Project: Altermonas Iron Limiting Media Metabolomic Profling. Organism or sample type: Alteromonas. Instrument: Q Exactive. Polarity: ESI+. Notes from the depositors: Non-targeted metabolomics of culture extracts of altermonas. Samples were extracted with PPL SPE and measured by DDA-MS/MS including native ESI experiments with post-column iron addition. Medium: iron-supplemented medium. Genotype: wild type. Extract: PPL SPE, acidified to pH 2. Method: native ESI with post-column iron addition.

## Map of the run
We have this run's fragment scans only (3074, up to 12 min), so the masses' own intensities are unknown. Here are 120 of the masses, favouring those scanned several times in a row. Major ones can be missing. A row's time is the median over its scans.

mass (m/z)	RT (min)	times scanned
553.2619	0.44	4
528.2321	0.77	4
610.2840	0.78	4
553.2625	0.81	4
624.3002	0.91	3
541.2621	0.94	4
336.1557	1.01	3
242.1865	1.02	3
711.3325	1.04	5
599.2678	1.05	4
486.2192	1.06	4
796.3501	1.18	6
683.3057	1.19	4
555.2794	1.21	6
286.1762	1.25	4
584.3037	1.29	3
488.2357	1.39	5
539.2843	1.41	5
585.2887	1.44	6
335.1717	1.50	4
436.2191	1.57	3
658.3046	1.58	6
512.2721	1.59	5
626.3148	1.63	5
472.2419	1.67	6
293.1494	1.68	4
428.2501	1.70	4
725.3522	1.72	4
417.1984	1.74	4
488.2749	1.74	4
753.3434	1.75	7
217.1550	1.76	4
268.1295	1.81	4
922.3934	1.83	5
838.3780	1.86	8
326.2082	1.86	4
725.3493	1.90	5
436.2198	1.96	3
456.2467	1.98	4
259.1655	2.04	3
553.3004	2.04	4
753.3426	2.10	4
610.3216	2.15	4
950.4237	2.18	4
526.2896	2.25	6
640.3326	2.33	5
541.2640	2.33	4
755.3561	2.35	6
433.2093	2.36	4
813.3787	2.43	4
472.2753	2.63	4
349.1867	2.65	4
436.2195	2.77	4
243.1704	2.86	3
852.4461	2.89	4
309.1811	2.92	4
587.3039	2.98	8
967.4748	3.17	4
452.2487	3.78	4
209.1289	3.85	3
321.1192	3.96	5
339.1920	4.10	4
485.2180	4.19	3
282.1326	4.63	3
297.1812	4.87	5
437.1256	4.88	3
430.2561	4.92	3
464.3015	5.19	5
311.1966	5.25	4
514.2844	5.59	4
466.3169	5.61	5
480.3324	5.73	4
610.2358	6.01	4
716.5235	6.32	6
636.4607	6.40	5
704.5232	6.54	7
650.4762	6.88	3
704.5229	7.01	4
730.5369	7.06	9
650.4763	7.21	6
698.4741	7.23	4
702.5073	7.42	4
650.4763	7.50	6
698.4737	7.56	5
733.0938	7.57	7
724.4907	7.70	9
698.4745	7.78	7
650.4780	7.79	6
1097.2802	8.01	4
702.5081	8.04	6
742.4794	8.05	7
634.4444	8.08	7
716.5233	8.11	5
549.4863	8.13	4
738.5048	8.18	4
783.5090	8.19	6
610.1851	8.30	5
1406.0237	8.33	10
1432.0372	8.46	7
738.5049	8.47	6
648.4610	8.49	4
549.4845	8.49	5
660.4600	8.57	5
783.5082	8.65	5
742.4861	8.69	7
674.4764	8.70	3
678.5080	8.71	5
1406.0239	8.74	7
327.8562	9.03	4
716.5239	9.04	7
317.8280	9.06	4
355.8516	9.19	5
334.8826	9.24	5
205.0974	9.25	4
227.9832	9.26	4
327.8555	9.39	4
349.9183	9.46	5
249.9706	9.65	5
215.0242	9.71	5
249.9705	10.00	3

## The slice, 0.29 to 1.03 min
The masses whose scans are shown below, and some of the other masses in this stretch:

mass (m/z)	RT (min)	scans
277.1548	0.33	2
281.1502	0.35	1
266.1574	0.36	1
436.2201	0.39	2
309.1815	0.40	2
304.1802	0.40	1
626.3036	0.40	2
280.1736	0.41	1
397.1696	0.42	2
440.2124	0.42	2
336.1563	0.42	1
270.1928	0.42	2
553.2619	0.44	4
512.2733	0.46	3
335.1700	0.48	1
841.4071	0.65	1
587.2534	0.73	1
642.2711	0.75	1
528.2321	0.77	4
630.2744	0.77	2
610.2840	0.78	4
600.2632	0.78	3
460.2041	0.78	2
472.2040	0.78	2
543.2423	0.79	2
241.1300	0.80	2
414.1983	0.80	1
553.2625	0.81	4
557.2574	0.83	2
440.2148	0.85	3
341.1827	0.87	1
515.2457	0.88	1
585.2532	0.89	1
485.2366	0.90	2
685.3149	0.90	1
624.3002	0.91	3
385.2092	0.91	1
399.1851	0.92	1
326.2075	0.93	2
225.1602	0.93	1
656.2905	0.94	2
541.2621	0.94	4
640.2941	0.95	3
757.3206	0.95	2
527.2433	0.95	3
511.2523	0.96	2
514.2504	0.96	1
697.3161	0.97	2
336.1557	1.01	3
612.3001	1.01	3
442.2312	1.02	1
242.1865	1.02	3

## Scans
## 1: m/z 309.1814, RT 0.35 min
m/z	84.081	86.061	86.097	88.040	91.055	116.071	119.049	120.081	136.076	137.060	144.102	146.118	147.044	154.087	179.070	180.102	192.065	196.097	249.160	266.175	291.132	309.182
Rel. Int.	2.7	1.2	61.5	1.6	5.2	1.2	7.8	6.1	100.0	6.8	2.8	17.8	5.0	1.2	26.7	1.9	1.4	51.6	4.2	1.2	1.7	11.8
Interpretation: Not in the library, but it fragments like Ile-Tyr (CCC(C)C(N)C(=O)NC(Cc1ccc(O)cc1)C(=O)O) offset by +14.0157 = +CH2. Likely C16H24N2O4, observed as [M+H]+. The formula is firmer than the structure.
Annotated peaks:
309.182 C16H25N2O4+ (precursor)
249.160 C14H21N2O2+ (loss of C2H4O2)
196.097 C10H14NO3+
179.070 C10H11O3+
147.044 C9H7O2+
137.060 C8H9O2+
136.076 C8H10NO+
120.081 C8H10N+
119.049 C8H7O+
91.055 C7H7+
86.097 C5H12N+
84.081 C5H10N+

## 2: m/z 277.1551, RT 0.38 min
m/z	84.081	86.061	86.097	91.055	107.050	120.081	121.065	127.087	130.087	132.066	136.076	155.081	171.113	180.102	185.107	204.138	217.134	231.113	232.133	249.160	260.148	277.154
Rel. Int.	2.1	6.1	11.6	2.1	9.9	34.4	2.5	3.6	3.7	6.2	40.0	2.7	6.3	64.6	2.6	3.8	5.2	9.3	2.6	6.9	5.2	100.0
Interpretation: Ion formula probably C15H21N2O3+. Confidence 0.68.
Annotated peaks:
277.154 C15H21N2O3+ (precursor)
249.160 C14H21N2O2+ (loss of CO)
232.133 C14H18NO2+ (loss of CH3NO)
231.113 C13H15N2O2+ (loss of C2H6O)
217.134 C13H17N2O+ (loss of C2H4O2)
204.138 C13H18NO+ (loss of C2H3NO2)
185.107 C12H13N2+ (loss of C3H8O3)
180.102 C10H14NO2+ (loss of C5H7NO)
171.113 C8H15N2O2+
155.081 C7H11N2O2+
136.076 C8H10NO+
132.066 C5H10NO3+
130.087 C6H12NO2+
127.087 C6H11N2O+
120.081 C8H10N+
107.050 C7H7O+
86.097 C5H12N+
86.061 C4H8NO+

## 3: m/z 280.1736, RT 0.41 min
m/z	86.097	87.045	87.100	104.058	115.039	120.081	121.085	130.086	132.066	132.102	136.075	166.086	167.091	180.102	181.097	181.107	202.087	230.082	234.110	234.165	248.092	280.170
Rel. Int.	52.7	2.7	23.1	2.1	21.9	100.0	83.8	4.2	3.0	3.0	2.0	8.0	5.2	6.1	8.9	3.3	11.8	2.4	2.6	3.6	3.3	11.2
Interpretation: C15H23N2O3+; most likely C15H22N2O3 as [M+H]+. No structure assigned. Confidence 0.86. Likely class: Carboxylic acids and derivatives. What was isolated is the M+1 isotope of that ion.

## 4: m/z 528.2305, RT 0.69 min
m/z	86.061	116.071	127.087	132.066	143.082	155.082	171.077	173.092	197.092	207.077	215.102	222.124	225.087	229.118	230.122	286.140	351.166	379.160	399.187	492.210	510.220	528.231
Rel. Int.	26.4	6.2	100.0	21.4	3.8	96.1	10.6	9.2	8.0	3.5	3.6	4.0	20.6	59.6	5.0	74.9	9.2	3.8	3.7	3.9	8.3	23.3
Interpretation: C22H34N5O10+; most likely C22H33N5O10 as [M+H]+. No structure assigned. Confidence 0.81.
Annotated peaks:
528.231 C22H34N5O10+ (precursor)
510.220 C22H32N5O9+ (loss of H2O)
286.140 C12H20N3O5+
229.118 C10H17N2O4+
225.087 C10H13N2O4+
197.092 C9H13N2O3+
173.092 C7H13N2O3+
171.077 C7H11N2O3+
155.082 C7H11N2O2+
132.066 C5H10NO3+
127.087 C6H11N2O+
116.071 C5H10NO2+
86.061 C4H8NO+
Candidates for C22H33N5O10 [M+H]+, with the chance of each:
NC(CCC(=O)O)C(=O)N1CC(O)CC1C(=O)NCC(=O)N1CCCC1C(=O)N1CC(O)CC1C(=O)O (in silico), p=11%
other, p=89%

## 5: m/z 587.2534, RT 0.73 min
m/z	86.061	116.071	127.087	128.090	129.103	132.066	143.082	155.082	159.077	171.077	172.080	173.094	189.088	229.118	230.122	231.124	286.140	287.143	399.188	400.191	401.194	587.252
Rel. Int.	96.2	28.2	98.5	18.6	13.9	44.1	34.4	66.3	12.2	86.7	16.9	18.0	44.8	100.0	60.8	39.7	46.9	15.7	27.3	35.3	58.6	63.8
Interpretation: By mass alone: 171.077 C7H11N2O3+, 159.077 C6H11N2O3+, 155.082 C7H11N2O2+, 143.082 C6H11N2O2+, 132.066 C5H10NO3+, 129.103 C6H13N2O+, 127.087 C6H11N2O+, 116.071 C5H10NO2+, 86.061 C4H8NO+.

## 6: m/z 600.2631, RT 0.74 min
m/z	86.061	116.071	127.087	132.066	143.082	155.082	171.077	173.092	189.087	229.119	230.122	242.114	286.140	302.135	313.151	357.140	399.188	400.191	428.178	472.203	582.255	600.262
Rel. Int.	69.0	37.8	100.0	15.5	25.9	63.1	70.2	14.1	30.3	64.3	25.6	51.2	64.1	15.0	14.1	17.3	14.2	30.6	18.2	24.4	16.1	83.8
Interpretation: C24H38N7O11+; most likely C24H37N7O11 as [M+H]+. No structure assigned. Confidence 0.93. Likely class: Carboxylic acids and derivatives.
Annotated peaks:
600.262 C24H38N7O11+ (precursor)
582.255 C24H36N7O10+ (loss of H2O)
472.203 C19H30N5O9+
428.178 C17H26N5O8+
302.135 C12H20N3O6+
286.140 C12H20N3O5+
242.114 C10H16N3O4+
229.119 C10H17N2O4+
189.087 C7H13N2O4+
173.092 C7H13N2O3+
171.077 C7H11N2O3+
155.082 C7H11N2O2+
143.082 C6H11N2O2+
132.066 C5H10NO3+
127.087 C6H11N2O+
116.071 C5H10NO2+
86.061 C4H8NO+

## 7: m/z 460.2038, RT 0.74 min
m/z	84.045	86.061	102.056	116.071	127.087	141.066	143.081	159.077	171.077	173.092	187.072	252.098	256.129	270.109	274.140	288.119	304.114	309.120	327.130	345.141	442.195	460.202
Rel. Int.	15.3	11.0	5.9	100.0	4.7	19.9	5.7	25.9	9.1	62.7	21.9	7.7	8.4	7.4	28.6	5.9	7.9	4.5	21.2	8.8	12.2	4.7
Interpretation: C18H30N5O9+; most likely C18H29N5O9 as [M+H]+. No structure assigned. Confidence 1.00. Likely class: Polypeptides.
Annotated peaks:
460.202 C18H30N5O9+ (precursor)
442.195 C18H28N5O8+ (loss of H2O)
345.141 C13H21N4O7+
327.130 C13H19N4O6+
309.120 C13H17N4O5+
304.114 C11H18N3O7+
288.119 C11H18N3O6+
274.140 C11H20N3O5+
270.109 C11H16N3O5+
256.129 C11H18N3O4+
252.098 C11H14N3O4+
187.072 C7H11N2O4+
173.092 C7H13N2O3+
171.077 C7H11N2O3+
159.077 C6H11N2O3+
143.081 C6H11N2O2+
141.066 C6H9N2O2+
127.087 C6H11N2O+
116.071 C5H10NO2+
102.056 C4H8NO2+
86.061 C4H8NO+
84.045 C4H6NO+

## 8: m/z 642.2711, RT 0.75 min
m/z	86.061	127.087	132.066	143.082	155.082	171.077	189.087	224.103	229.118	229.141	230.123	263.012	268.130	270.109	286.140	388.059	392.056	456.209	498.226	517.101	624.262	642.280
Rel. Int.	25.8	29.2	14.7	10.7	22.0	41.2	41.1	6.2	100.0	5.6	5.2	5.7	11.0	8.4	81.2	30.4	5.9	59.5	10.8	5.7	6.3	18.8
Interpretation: C26H40N7O12+; most likely C26H39N7O12 as [M+H]+. No structure assigned. Confidence 0.96.
Annotated peaks:
642.280 C26H40N7O12+ (precursor)
624.262 C26H38N7O11+ (loss of H2O)
286.140 C12H20N3O5+
270.109 C11H16N3O5+
229.141 C8H17N6O2+
229.118 C10H17N2O4+
224.103 C10H14N3O3+
189.087 C7H13N2O4+
171.077 C7H11N2O3+
155.082 C7H11N2O2+
143.082 C6H11N2O2+
132.066 C5H10NO3+
127.087 C6H11N2O+
86.061 C4H8NO+

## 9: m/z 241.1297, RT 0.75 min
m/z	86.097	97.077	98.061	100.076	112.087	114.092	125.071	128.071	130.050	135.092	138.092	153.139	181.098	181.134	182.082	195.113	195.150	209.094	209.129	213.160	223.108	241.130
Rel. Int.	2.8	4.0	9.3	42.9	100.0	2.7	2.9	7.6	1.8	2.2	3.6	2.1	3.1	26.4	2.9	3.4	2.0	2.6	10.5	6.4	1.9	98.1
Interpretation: C10H17N4O3+; most likely C10H16N4O3 as [M+H]+. No structure assigned. Confidence 0.95.
Annotated peaks:
241.130 C10H17N4O3+ (precursor)
128.071 C6H10NO2+
112.087 C5H10N3+
100.076 C5H10NO+
98.061 C5H8NO+

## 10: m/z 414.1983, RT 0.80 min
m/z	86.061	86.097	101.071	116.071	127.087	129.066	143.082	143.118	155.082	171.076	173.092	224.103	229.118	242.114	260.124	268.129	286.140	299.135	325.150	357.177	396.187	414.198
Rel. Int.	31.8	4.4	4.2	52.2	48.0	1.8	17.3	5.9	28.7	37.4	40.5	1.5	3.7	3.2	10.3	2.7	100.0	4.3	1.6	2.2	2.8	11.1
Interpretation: C17H28N5O7+; most likely C17H27N5O7 as [M+H]+. No structure assigned. Confidence 0.97.
Annotated peaks:
414.198 C17H28N5O7+ (precursor)
299.135 C12H19N4O5+
286.140 C12H20N3O5+
260.124 C10H18N3O5+
173.092 C7H13N2O3+
171.076 C7H11N2O3+
155.082 C7H11N2O2+
143.118 C7H15N2O+
143.082 C6H11N2O2+
127.087 C6H11N2O+
116.071 C5H10NO2+
101.071 C4H9N2O+
86.097 C5H12N+
86.061 C4H8NO+

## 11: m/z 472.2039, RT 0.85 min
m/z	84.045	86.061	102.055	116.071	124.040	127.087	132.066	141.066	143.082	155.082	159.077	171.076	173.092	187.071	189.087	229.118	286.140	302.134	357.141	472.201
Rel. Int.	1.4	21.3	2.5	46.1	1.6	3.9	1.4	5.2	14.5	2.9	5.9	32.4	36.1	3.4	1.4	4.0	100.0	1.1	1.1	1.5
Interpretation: C19H30N5O9+; most likely C19H29N5O9 as [M+H]+. No structure assigned. Confidence 0.98. Likely class: Carboxylic acids and derivatives.
Annotated peaks:
472.201 C19H30N5O9+ (precursor)
286.140 C12H20N3O5+
173.092 C7H13N2O3+
171.076 C7H11N2O3+
159.077 C6H11N2O3+
143.082 C6H11N2O2+
141.066 C6H9N2O2+
116.071 C5H10NO2+
86.061 C4H8NO+
Candidates for C19H29N5O9 [M+H]+, with the chance of each:
NCC(=O)NC(CCC(=O)O)C(=O)N1CC(O)CC1C(=O)NCC(=O)N1CCCC1C(=O)O (in silico), p=16%
other, p=84%

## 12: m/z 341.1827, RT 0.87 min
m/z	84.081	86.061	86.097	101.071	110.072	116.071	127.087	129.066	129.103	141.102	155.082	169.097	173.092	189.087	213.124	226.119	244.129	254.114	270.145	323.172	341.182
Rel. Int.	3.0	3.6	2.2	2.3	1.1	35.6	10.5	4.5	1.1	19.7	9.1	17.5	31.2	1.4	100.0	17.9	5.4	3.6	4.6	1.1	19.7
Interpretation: Composition C15H25N4O5+; not identified further. May be an in-source fragment. Confidence 0.99.
Annotated peaks:
341.182 C15H25N4O5+ (precursor)
270.145 C12H20N3O4+ (loss of C3H5NO)
244.129 C10H18N3O4+ (loss of C5H7NO)
226.119 C10H16N3O3+
213.124 C10H17N2O3+
173.092 C7H13N2O3+
169.097 C8H13N2O2+
155.082 C7H11N2O2+
141.102 C7H13N2O+
129.066 C5H9N2O2+
127.087 C6H11N2O+
116.071 C5H10NO2+

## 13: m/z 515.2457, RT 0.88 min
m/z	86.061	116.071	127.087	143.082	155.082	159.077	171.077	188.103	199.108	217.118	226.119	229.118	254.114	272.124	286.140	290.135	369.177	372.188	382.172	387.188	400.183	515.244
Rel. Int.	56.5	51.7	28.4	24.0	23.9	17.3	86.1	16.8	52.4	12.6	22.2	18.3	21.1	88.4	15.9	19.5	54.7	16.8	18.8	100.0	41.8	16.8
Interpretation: C21H35N6O9+; most likely C21H34N6O9 as [M+H]+. No structure assigned. Confidence 0.95.
Annotated peaks:
515.244 C21H35N6O9+ (precursor)
400.183 C16H26N5O7+
387.188 C16H27N4O7+
382.172 C16H24N5O6+
372.188 C15H26N5O6+
369.177 C16H25N4O6+
290.135 C11H20N3O6+
286.140 C12H20N3O5+
272.124 C11H18N3O5+
254.114 C11H16N3O4+
229.118 C10H17N2O4+
226.119 C10H16N3O3+
217.118 C9H17N2O4+
199.108 C9H15N2O3+
188.103 C7H14N3O3+
171.077 C7H11N2O3+
159.077 C6H11N2O3+
155.082 C7H11N2O2+
143.082 C6H11N2O2+
127.087 C6H11N2O+
116.071 C5H10NO2+
86.061 C4H8NO+

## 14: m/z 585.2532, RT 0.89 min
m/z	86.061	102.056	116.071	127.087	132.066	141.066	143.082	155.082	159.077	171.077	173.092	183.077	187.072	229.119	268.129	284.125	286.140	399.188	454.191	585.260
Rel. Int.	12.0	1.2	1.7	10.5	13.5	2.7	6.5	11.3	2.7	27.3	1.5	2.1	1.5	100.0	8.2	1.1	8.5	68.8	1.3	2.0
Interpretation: C24H37N6O11+; most likely C24H36N6O11 as [M+H]+. No structure assigned. Confidence 1.00.
Annotated peaks:
286.140 C12H20N3O5+
268.129 C12H18N3O4+
229.119 C10H17N2O4+
171.077 C7H11N2O3+
155.082 C7H11N2O2+
143.082 C6H11N2O2+
132.066 C5H10NO3+
127.087 C6H11N2O+
86.061 C4H8NO+
Candidates for C24H36N6O11 [M+H]+, with the chance of each:
NCC(=O)NC(CCC(=O)O)C(=O)N1CC(O)CC1C(=O)NCC(=O)N1CCCC1C(=O)N1CC(O)CC1C(=O)O (in silico), p=13%
other, p=87%

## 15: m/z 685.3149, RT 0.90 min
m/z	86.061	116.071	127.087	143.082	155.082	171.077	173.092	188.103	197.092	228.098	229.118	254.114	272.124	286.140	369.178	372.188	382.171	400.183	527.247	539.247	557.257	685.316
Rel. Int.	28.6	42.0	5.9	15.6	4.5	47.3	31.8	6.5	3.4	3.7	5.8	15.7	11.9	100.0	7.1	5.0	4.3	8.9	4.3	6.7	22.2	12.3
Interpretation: C28H45N8O12+; most likely C28H44N8O12 as [M+H]+. No structure assigned. A better scan would help confirm this. Confidence 0.83.
Annotated peaks:
685.316 C28H45N8O12+ (precursor)
557.257 C23H37N6O10+
539.247 C23H35N6O9+
527.247 C22H35N6O9+
286.140 C12H20N3O5+
272.124 C11H18N3O5+
254.114 C11H16N3O4+
229.118 C10H17N2O4+
188.103 C7H14N3O3+
173.092 C7H13N2O3+
171.077 C7H11N2O3+
155.082 C7H11N2O2+
143.082 C6H11N2O2+
127.087 C6H11N2O+
116.071 C5H10NO2+
86.061 C4H8NO+

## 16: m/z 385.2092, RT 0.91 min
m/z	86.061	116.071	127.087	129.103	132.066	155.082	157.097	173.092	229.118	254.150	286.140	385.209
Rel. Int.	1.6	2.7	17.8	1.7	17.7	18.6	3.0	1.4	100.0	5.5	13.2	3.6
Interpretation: C17H29N4O6+; most likely C17H28N4O6 as [M+H]+. No structure assigned. Confidence 1.00.
Annotated peaks:
385.209 C17H29N4O6+ (precursor)
286.140 C12H20N3O5+ (loss of C5H9NO)
254.150 C12H20N3O3+
229.118 C10H17N2O4+
155.082 C7H11N2O2+
132.066 C5H10NO3+
127.087 C6H11N2O+
Candidates for C17H28N4O6 [M+H]+, with the chance of each:
CC(C)C(N)C(=O)NCC(=O)N1CCCC1C(=O)N1CC(O)CC1C(=O)O (in silico), p=20%
other, p=80%

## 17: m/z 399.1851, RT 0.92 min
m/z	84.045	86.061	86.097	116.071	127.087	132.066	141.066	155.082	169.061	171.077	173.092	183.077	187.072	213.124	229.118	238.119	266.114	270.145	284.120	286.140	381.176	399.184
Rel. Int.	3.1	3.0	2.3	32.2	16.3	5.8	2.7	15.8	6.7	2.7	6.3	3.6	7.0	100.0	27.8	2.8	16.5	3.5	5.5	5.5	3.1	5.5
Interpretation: Ion formula probably C12H27N6O9+. May be an in-source fragment. Confidence 0.58.
Annotated peaks:
399.184 C12H27N6O9+ (precursor)
284.120 C7H18N5O7+
266.114 C10H14N6O3+•
229.118 C10H17N2O4+
213.124 C10H17N2O3+
187.072 C7H11N2O4+
173.092 C7H13N2O3+
169.061 C7H9N2O3+
155.082 C7H11N2O2+
132.066 C5H10NO3+
127.087 C6H11N2O+
116.071 C5H10NO2+

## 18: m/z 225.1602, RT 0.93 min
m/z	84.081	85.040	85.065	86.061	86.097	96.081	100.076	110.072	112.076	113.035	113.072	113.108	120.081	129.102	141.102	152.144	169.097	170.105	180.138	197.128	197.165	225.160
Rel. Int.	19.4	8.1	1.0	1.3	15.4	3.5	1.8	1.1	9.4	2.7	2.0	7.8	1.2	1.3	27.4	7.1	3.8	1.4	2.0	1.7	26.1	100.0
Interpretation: C12H21N2O2+; most likely C12H20N2O2 as [M+H]+. No structure assigned. Confidence 0.78.
Annotated peaks:
225.160 C12H21N2O2+ (precursor)
197.165 C11H21N2O+ (loss of CO)
197.128 C10H17N2O2+ (loss of C2H4)
180.138 C11H18NO+ (loss of CH3NO)
169.097 C8H13N2O2+ (loss of C4H8)
152.144 C10H18N+ (loss of C2H3NO2)
141.102 C7H13N2O+ (loss of C5H8O)
129.102 C6H13N2O+ (loss of C6H8O)
120.081 C8H10N+
113.108 C6H13N2+
113.072 C5H9N2O+
113.035 C4H5N2O2+
112.076 C6H10NO+
100.076 C5H10NO+
96.081 C6H10N+
86.097 C5H12N+
86.061 C4H8NO+
85.040 C3H5N2O+
84.081 C5H10N+

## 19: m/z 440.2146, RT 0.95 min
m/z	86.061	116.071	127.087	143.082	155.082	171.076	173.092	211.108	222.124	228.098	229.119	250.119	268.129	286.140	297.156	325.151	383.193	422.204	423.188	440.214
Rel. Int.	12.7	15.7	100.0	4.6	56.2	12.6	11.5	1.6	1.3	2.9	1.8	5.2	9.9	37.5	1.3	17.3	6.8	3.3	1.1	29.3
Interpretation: Likely NCC(=O)N1CCCC1C(=O)N1CC(O)CC1C(=O)NCC(=O)N1CCCC1C(=O)O or a close isomer (C19H29N5O7, [M+H]+). Confidence 0.72.
Annotated peaks:
440.214 C19H30N5O7+ (precursor)
383.193 C17H27N4O6+ (loss of C2H3NO)
325.151 C14H21N4O5+
286.140 C12H20N3O5+
268.129 C12H18N3O4+
250.119 C12H16N3O3+
173.092 C7H13N2O3+
171.076 C7H11N2O3+
155.082 C7H11N2O2+
143.082 C6H11N2O2+
127.087 C6H11N2O+
116.071 C5H10NO2+
86.061 C4H8NO+

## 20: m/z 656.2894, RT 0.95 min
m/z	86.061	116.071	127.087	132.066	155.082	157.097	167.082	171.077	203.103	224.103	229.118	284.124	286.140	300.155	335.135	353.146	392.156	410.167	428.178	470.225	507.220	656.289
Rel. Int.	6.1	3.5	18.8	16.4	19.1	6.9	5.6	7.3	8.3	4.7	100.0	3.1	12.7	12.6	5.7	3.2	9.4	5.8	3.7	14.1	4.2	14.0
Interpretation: C27H42N7O12+; most likely C27H41N7O12 as [M+H]+. No structure assigned. Confidence 0.79.
Annotated peaks:
656.289 C27H42N7O12+ (precursor)
300.155 C13H22N3O5+
286.140 C12H20N3O5+
229.118 C10H17N2O4+
224.103 C10H14N3O3+
203.103 C8H15N2O4+
171.077 C7H11N2O3+
167.082 C8H11N2O2+
157.097 C7H13N2O2+
155.082 C7H11N2O2+
132.066 C5H10NO3+
127.087 C6H11N2O+
86.061 C4H8NO+
Candidates for C27H41N7O12 [M+H]+, with the chance of each:
NC(CCC(=O)O)C(=O)NCC(=O)N1CCCC1C(=O)NC(CO)C(=O)NCC(=O)N1CCCC1C(=O)N1CC(O)CC1C(=O)O (in silico), p=11%
other, p=89%

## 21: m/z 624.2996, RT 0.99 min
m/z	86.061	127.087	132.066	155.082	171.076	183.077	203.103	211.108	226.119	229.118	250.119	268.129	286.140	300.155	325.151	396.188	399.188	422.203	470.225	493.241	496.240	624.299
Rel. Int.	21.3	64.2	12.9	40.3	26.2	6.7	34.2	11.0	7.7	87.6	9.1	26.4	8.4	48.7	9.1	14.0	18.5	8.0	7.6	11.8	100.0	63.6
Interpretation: C27H42N7O10+; most likely C27H41N7O10 as [M+H]+. No structure assigned. Confidence 0.97.
Annotated peaks:
624.299 C27H42N7O10+ (precursor)
496.240 C22H34N5O8+
493.241 C22H33N6O7+
470.225 C20H32N5O8+
399.188 C17H27N4O7+
300.155 C13H22N3O5+
286.140 C12H20N3O5+
268.129 C12H18N3O4+
250.119 C12H16N3O3+
229.118 C10H17N2O4+
226.119 C10H16N3O3+
211.108 C10H15N2O3+
203.103 C8H15N2O4+
183.077 C8H11N2O3+
171.076 C7H11N2O3+
155.082 C7H11N2O2+
132.066 C5H10NO3+
127.087 C6H11N2O+
86.061 C4H8NO+

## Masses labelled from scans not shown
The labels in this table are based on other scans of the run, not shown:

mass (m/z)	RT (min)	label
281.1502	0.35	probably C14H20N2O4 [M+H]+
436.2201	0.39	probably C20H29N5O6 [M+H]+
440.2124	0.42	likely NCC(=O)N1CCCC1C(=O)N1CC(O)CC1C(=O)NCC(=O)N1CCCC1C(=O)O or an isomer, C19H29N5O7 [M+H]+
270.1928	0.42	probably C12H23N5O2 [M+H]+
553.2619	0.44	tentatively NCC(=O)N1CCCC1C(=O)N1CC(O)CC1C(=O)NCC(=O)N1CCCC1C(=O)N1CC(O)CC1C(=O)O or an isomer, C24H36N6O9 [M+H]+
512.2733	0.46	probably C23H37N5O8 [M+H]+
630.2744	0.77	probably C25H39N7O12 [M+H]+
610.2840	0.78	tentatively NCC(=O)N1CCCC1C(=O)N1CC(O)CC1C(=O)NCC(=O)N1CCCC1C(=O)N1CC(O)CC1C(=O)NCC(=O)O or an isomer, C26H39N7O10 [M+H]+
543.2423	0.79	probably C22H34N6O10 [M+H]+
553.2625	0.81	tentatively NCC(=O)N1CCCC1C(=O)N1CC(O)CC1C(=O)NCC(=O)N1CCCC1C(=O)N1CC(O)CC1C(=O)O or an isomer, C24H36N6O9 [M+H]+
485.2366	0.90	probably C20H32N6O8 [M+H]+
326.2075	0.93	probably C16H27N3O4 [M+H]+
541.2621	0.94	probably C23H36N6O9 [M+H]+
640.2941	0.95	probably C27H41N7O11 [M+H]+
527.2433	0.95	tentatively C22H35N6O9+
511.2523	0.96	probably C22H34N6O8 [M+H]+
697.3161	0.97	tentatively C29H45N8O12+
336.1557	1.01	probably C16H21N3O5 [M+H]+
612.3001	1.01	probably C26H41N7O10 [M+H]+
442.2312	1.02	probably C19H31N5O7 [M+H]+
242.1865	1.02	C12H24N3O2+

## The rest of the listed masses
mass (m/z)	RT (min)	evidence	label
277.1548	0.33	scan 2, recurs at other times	tentatively C15H21N2O3+ (perhaps background, or a peak's tail)
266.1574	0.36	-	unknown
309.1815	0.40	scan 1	probably C16H24N2O4 [M+H]+
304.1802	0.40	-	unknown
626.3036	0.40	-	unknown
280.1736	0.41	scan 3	perhaps an isotope peak of C15H23N2O3+
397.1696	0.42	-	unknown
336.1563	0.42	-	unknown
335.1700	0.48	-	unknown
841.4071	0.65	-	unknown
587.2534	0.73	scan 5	unknown
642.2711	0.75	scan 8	probably C26H39N7O12 [M+H]+
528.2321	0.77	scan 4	probably C22H33N5O10 [M+H]+
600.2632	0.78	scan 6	probably C24H37N7O11 [M+H]+
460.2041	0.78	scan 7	probably C18H29N5O9 [M+H]+
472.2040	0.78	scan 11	probably C19H29N5O9 [M+H]+
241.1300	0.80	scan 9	probably C10H16N4O3 [M+H]+
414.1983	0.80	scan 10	probably C17H27N5O7 [M+H]+
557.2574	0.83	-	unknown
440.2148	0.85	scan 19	likely NCC(=O)N1CCCC1C(=O)N1CC(O)CC1C(=O)NCC(=O)N1CCCC1C(=O)O or an isomer, C19H29N5O7 [M+H]+
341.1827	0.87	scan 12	C15H25N4O5+
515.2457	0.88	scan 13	probably C21H34N6O9 [M+H]+
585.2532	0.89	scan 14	probably C24H36N6O11 [M+H]+
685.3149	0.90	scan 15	probably C28H44N8O12 [M+H]+
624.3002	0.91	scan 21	probably C27H41N7O10 [M+H]+
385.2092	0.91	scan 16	probably C17H28N4O6 [M+H]+
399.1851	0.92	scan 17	tentatively C12H27N6O9+
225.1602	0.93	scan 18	probably C12H20N2O2 [M+H]+
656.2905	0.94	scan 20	probably C27H41N7O12 [M+H]+
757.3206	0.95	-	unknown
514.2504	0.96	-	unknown